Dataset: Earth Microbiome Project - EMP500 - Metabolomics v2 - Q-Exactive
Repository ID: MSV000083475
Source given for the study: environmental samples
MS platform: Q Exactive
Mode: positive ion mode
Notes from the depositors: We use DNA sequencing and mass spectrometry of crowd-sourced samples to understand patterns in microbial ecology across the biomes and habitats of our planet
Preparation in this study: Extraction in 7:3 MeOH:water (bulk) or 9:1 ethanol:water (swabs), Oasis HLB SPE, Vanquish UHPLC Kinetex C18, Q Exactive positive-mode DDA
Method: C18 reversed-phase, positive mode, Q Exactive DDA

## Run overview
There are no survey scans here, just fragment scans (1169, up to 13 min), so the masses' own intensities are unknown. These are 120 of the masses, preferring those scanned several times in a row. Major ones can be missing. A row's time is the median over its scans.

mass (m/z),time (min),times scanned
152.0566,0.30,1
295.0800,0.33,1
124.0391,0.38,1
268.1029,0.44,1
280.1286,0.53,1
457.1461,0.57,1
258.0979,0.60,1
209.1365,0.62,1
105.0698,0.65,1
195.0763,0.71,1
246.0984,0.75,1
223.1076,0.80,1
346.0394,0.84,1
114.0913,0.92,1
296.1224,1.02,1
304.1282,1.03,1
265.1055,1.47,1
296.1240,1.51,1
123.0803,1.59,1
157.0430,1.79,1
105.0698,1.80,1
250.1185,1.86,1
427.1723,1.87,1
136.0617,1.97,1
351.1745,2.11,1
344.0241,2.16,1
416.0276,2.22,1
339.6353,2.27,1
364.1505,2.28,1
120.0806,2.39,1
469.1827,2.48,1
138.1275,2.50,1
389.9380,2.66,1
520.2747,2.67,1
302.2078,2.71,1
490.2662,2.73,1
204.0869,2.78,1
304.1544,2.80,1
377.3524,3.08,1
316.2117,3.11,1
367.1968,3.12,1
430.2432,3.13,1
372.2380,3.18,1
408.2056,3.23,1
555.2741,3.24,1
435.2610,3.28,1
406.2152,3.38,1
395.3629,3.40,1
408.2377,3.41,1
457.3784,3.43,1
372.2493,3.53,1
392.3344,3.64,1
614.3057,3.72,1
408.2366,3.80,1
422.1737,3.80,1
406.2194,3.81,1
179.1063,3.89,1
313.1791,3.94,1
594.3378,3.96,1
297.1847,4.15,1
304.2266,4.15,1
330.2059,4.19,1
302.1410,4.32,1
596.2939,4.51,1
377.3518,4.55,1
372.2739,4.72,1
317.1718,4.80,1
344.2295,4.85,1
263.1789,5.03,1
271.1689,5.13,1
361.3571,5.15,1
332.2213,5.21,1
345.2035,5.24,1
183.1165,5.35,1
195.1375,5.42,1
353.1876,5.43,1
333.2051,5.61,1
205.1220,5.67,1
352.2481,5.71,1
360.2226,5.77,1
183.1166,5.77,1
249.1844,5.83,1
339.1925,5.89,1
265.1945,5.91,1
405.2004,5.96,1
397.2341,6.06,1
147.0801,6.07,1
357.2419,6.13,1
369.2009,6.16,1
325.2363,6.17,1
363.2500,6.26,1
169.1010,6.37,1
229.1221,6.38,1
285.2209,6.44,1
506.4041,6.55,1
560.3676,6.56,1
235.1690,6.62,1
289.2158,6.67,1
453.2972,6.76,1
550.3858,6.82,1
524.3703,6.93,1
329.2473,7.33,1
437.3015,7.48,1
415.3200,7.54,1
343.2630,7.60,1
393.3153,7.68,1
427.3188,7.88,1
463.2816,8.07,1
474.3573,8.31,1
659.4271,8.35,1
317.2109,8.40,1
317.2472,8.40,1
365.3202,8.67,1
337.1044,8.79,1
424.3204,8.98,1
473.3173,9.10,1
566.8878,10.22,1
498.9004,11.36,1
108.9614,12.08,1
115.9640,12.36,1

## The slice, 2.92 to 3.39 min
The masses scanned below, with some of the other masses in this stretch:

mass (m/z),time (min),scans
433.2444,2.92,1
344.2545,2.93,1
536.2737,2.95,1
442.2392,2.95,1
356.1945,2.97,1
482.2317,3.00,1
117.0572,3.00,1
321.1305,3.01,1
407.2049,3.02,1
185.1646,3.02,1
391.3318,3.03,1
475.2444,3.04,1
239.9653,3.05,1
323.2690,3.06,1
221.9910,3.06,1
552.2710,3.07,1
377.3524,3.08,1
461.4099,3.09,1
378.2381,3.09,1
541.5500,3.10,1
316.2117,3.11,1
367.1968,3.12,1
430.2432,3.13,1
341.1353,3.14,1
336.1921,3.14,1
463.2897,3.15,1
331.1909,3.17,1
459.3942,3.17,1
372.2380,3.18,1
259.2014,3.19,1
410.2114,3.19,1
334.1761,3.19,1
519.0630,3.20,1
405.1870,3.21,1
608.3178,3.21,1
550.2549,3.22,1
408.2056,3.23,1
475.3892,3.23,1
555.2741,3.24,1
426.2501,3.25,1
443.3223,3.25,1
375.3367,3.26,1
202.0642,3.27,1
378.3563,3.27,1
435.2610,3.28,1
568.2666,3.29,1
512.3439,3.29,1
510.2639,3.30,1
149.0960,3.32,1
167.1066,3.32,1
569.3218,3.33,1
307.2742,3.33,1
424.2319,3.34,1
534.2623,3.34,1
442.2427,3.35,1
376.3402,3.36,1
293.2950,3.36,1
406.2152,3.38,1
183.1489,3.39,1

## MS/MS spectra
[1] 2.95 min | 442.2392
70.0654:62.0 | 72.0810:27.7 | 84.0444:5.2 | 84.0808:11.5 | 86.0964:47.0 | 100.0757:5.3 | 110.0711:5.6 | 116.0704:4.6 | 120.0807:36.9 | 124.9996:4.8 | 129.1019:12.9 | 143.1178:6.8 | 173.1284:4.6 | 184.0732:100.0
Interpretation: Low-mass fragments fit 129.1019 C6H13N2O+, 120.0807 C8H10N+, 86.0964 C5H12N+, 72.0810 C4H10N+, 70.0654 C4H8N+.

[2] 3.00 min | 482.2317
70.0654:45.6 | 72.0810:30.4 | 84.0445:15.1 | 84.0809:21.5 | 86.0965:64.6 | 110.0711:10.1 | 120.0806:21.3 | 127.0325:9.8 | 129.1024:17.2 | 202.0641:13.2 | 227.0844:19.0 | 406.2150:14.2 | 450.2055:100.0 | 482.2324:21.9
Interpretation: Tentative formulas, best first: C23H36N3O6S+ 0.49. Mass differences fit CH4O to 450.2055. Low-mass fragments fit 120.0806 C8H10N+, 86.0965 C5H12N+, 84.0809 C5H10N+, 72.0810 C4H10N+, 70.0654 C4H8N+.

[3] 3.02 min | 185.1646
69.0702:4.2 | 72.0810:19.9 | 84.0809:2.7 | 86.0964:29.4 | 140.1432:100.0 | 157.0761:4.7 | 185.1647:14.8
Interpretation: The ion is C10H21N2O+.

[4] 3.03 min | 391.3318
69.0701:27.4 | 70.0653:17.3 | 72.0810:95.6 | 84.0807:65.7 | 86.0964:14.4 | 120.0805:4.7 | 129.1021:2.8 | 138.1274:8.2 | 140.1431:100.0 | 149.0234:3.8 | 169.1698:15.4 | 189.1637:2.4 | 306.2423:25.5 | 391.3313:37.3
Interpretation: The ion is C24H43N2O2+. Likely class: Prenol lipids.

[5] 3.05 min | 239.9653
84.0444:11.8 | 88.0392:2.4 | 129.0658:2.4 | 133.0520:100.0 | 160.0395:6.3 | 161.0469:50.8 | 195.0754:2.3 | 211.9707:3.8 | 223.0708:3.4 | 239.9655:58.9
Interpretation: The ion is C9H7BrNO2+.

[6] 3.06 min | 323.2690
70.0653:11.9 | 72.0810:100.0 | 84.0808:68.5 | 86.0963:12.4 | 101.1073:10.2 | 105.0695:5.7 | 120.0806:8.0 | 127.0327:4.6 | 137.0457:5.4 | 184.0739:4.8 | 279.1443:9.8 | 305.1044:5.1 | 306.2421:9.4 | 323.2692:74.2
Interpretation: Fragments: 306.2421 C19H32NO2+, 101.1073 C5H13N2+, 86.0963 C5H12N+, 84.0808 C5H10N+, 72.0810 C4H10N+, 70.0653 C4H8N+. The ion is C19H35N2O2+.

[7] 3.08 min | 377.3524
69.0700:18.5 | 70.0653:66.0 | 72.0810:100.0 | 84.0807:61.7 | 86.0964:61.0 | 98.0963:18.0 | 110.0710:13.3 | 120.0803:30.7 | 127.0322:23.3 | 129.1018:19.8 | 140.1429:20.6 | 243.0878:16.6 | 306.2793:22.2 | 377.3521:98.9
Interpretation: C24H45N2O+; most likely C24H44N2O as [M+H]+. No structure assigned. This scan alone may not settle the call.

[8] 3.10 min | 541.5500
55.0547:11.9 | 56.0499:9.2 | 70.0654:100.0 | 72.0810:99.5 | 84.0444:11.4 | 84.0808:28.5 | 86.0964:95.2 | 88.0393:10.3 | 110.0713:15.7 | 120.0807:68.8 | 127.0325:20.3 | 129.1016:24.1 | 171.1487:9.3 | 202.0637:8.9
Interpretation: Low-mass fragments fit 120.0807 C8H10N+, 86.0964 C5H12N+, 84.0808 C5H10N+, 72.0810 C4H10N+, 70.0654 C4H8N+.

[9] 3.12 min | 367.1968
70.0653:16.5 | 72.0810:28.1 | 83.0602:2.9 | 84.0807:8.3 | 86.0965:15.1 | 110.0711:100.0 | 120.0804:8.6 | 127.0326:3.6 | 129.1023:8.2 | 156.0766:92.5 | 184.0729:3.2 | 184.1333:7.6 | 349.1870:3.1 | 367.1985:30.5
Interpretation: Fragment formulas: 156.0766 C6H10N3O2+, 110.0711 C5H8N3+, 72.0810 C4H10N+, 70.0653 C4H8N+. C17H27N4O5+; most likely C17H26N4O5 as [M+H]+. No structure assigned.

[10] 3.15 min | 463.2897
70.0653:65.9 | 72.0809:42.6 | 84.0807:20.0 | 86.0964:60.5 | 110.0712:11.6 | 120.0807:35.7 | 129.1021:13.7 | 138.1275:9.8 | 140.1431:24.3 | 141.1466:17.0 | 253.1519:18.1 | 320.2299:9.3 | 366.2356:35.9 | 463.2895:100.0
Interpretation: Assigned ions: 366.2356 C17H33N3NaO4+, 86.0964 C5H12N+, 72.0809 C4H10N+, 70.0653 C4H8N+. C22H40N4NaO5+; most likely C22H40N4O5 as [M+Na]+. No structure assigned.

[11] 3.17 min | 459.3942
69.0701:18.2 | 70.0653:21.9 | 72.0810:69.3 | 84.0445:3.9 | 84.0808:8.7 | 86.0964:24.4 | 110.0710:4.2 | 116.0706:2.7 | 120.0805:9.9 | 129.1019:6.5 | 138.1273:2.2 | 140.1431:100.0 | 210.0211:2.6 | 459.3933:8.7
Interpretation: The ion is C29H51N2O2+.

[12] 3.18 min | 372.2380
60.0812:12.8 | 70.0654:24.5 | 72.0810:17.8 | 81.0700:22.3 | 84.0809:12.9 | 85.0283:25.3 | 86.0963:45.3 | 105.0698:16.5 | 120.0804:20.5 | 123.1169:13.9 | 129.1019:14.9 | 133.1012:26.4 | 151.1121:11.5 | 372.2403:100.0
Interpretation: Level 3: CAR 12:2;O2 | C19H33NO6 | [M+H]+.

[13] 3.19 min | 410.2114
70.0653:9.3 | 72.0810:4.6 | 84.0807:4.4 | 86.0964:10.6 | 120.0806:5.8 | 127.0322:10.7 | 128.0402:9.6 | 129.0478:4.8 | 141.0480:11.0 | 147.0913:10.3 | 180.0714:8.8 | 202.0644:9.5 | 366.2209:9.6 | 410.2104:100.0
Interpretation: Tentative composition C20H32N3O4S+. This scan alone may not settle the call.
Chance of each structure for C20H31N3O4S [M+H]+: Ile-Met-Phe, CCC(C)C(N)C(=O)NC(CCSC)C(=O)NC(Cc1ccccc1)C(=O)O (0.07) | Leu-Met-Phe, CSCCC(NC(=O)C(N)CC(C)C)C(=O)NC(Cc1ccccc1)C(=O)O (0.04) | other (0.89)

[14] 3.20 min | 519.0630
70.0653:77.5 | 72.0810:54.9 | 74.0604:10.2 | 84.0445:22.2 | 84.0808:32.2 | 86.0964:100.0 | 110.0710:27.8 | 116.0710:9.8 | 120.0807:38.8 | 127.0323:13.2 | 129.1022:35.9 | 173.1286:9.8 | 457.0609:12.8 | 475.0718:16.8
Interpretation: Tentative formulas, best first: C12H21N6O13P2+ 0.09. Low-mass fragments fit 129.1022 C6H13N2O+, 120.0807 C8H10N+, 86.0964 C5H12N+, 72.0810 C4H10N+, 70.0653 C4H8N+.

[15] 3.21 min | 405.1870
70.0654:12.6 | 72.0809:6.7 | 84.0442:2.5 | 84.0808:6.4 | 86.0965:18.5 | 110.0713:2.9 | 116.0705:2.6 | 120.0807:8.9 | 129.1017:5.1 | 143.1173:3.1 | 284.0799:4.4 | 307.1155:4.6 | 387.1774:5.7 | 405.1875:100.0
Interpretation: Tentative formulas, best first: C18H25N6O5+ 0.15. Mass differences fit H2O to 387.1774. Low-mass fragments fit 120.0807 C8H10N+, 86.0965 C5H12N+, 84.0808 C5H10N+, 72.0809 C4H10N+, 70.0654 C4H8N+.

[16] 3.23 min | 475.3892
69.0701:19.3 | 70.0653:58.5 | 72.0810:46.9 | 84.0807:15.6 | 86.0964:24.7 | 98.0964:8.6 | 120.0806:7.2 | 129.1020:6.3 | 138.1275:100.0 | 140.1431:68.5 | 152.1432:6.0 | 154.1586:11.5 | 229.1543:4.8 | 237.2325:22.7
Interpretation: The ion is C29H51N2O3+.

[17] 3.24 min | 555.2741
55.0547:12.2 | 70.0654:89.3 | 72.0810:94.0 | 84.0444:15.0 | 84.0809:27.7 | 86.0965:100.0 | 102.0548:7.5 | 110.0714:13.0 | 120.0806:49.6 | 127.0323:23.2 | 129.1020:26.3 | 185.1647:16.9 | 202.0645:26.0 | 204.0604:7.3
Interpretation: Low-mass fragments fit 120.0806 C8H10N+, 86.0965 C5H12N+, 84.0809 C5H10N+, 72.0810 C4H10N+, 70.0654 C4H8N+.

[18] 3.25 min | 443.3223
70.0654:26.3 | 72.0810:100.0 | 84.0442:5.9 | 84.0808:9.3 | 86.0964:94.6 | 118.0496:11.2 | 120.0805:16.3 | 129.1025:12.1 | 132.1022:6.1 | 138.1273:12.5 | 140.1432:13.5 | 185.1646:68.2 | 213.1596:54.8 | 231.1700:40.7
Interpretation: C22H43N4O5+; most likely C22H42N4O5 as [M+H]+. No structure assigned. Likely class: Polypeptides.

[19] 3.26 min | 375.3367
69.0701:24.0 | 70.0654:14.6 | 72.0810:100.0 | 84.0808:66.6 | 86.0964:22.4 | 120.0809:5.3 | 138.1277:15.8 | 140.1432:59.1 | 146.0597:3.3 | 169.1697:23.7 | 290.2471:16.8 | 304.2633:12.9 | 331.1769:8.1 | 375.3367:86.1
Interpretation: C24H43N2O+; most likely C24H42N2O as [M+H]+. No structure assigned.

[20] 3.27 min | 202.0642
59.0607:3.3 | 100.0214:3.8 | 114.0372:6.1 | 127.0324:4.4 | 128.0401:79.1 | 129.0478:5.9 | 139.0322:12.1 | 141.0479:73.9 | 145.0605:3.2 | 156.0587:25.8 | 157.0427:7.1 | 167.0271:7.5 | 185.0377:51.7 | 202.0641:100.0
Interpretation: Peaks explained: 185.0377 C7H9N2O2S+, 156.0587 C6H10N3S+, 141.0479 C6H9N2S+. The ion is C7H12N3O2S+. Likely class: Carboxylic acids and derivatives.

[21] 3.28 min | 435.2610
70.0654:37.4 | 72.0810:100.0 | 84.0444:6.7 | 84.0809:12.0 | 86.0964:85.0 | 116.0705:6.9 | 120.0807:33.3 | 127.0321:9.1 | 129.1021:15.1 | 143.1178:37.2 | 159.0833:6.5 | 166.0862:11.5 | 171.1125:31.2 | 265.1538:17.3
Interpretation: Peaks explained: 171.1125 C8H15N2O2+, 143.1178 C7H15N2O+, 120.0807 C8H10N+, 86.0964 C5H12N+, 72.0810 C4H10N+, 70.0654 C4H8N+. C22H35N4O5+; most likely C22H34N4O5 as [M+H]+. No structure assigned. Likely class: Polypeptides.

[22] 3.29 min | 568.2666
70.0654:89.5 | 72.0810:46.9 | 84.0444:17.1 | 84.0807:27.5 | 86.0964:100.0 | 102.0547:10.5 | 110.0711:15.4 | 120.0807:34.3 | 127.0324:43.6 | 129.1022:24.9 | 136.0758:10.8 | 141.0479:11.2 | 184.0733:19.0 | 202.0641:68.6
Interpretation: Low-mass fragments fit 120.0807 C8H10N+, 86.0964 C5H12N+, 84.0807 C5H10N+, 72.0810 C4H10N+, 70.0654 C4H8N+.

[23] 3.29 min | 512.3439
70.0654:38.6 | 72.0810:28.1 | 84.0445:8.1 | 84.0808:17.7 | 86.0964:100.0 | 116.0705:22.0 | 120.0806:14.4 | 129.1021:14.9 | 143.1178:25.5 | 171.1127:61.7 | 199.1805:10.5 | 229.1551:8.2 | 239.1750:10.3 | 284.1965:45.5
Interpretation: C25H46N5O6+; most likely C25H45N5O6 as [M+H]+. No structure assigned.

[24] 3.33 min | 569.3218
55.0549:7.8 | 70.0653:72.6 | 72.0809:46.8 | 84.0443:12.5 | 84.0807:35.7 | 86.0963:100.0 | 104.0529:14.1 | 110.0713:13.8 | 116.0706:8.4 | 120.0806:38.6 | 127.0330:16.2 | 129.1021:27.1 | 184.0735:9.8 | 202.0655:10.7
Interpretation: Low-mass fragments fit 120.0806 C8H10N+, 86.0963 C5H12N+, 84.0807 C5H10N+, 72.0809 C4H10N+, 70.0653 C4H8N+.

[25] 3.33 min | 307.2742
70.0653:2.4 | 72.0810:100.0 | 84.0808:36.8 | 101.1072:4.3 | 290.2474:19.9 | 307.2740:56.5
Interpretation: C19H35N2O+; most likely C19H34N2O as [M+H]+. No structure assigned.
Chance of each structure for C19H34N2O [M+H]+: CC(C)=CCCC(C)=CCCC(C)=CC(=O)NCCCCN (in silico) (0.12) | other (0.88)

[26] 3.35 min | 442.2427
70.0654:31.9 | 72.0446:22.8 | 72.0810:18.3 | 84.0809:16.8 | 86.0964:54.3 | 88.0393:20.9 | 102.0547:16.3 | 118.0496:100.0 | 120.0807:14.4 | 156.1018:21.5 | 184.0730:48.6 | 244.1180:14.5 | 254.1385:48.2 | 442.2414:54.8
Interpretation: Assigned product ions: 254.1385 C13H20NO4+, 118.0496 C4H8NO3+, 86.0964 C5H12N+. The ion is best explained as C22H36NO8+.

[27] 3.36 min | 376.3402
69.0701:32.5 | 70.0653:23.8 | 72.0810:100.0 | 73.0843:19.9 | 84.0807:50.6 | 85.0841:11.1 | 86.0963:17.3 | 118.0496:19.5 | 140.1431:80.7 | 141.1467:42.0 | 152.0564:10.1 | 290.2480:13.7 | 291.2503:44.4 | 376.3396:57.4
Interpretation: Low-mass fragments fit 140.1431 C9H18N+, 84.0807 C5H10N+, 72.0810 C4H10N+, 70.0653 C4H8N+, 69.0701 C5H9+.

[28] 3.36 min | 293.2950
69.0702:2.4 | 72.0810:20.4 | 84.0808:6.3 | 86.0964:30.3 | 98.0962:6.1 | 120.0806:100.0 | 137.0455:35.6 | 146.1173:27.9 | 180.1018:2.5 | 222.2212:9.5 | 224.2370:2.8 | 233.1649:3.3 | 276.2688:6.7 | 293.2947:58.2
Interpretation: The ion is C19H37N2+.

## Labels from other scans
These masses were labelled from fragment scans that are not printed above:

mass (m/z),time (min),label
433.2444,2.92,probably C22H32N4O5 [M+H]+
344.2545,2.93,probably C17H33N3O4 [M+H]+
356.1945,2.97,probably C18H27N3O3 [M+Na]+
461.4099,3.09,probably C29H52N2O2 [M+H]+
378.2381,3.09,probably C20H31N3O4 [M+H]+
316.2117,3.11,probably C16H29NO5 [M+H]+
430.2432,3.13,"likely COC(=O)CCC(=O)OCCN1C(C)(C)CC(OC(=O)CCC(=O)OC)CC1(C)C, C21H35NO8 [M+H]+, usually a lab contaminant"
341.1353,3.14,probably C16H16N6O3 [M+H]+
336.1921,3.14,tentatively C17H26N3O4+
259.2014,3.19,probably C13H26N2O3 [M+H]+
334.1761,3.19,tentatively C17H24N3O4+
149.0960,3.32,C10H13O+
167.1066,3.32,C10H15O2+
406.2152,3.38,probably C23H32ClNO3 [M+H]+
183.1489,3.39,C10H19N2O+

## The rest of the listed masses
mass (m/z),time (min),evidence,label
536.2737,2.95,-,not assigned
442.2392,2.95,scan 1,not assigned
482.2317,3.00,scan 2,not assigned
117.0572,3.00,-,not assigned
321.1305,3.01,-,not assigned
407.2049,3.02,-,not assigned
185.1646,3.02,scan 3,C10H21N2O+
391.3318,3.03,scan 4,C24H43N2O2+
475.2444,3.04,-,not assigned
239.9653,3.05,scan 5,C9H7BrNO2+
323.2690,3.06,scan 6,C19H35N2O2+
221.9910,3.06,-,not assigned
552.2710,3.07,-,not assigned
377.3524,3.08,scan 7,probably C24H44N2O [M+H]+
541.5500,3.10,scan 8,not assigned
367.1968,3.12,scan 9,probably C17H26N4O5 [M+H]+
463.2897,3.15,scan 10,probably C22H40N4O5 [M+Na]+
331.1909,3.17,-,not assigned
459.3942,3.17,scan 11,C29H51N2O2+
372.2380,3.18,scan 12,"CAR 12:2;O2, C19H33NO6 [M+H]+"
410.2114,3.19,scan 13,tentatively C20H32N3O4S+
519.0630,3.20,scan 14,not assigned
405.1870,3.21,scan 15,not assigned
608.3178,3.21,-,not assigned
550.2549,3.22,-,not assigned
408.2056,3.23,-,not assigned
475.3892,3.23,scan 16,C29H51N2O3+
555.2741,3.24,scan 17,not assigned
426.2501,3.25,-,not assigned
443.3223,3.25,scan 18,probably C22H42N4O5 [M+H]+
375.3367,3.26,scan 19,probably C24H42N2O [M+H]+
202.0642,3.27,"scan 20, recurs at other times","C7H12N3O2S+ (perhaps background, or a peak's tail)"
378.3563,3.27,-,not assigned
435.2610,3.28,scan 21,probably C22H34N4O5 [M+H]+
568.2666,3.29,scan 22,not assigned
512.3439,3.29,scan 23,probably C25H45N5O6 [M+H]+
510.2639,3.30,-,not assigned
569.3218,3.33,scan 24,not assigned
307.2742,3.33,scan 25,probably C19H34N2O [M+H]+
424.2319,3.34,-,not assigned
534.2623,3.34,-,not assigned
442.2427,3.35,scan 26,C22H36NO8+
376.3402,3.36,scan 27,not assigned
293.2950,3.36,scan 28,C19H37N2+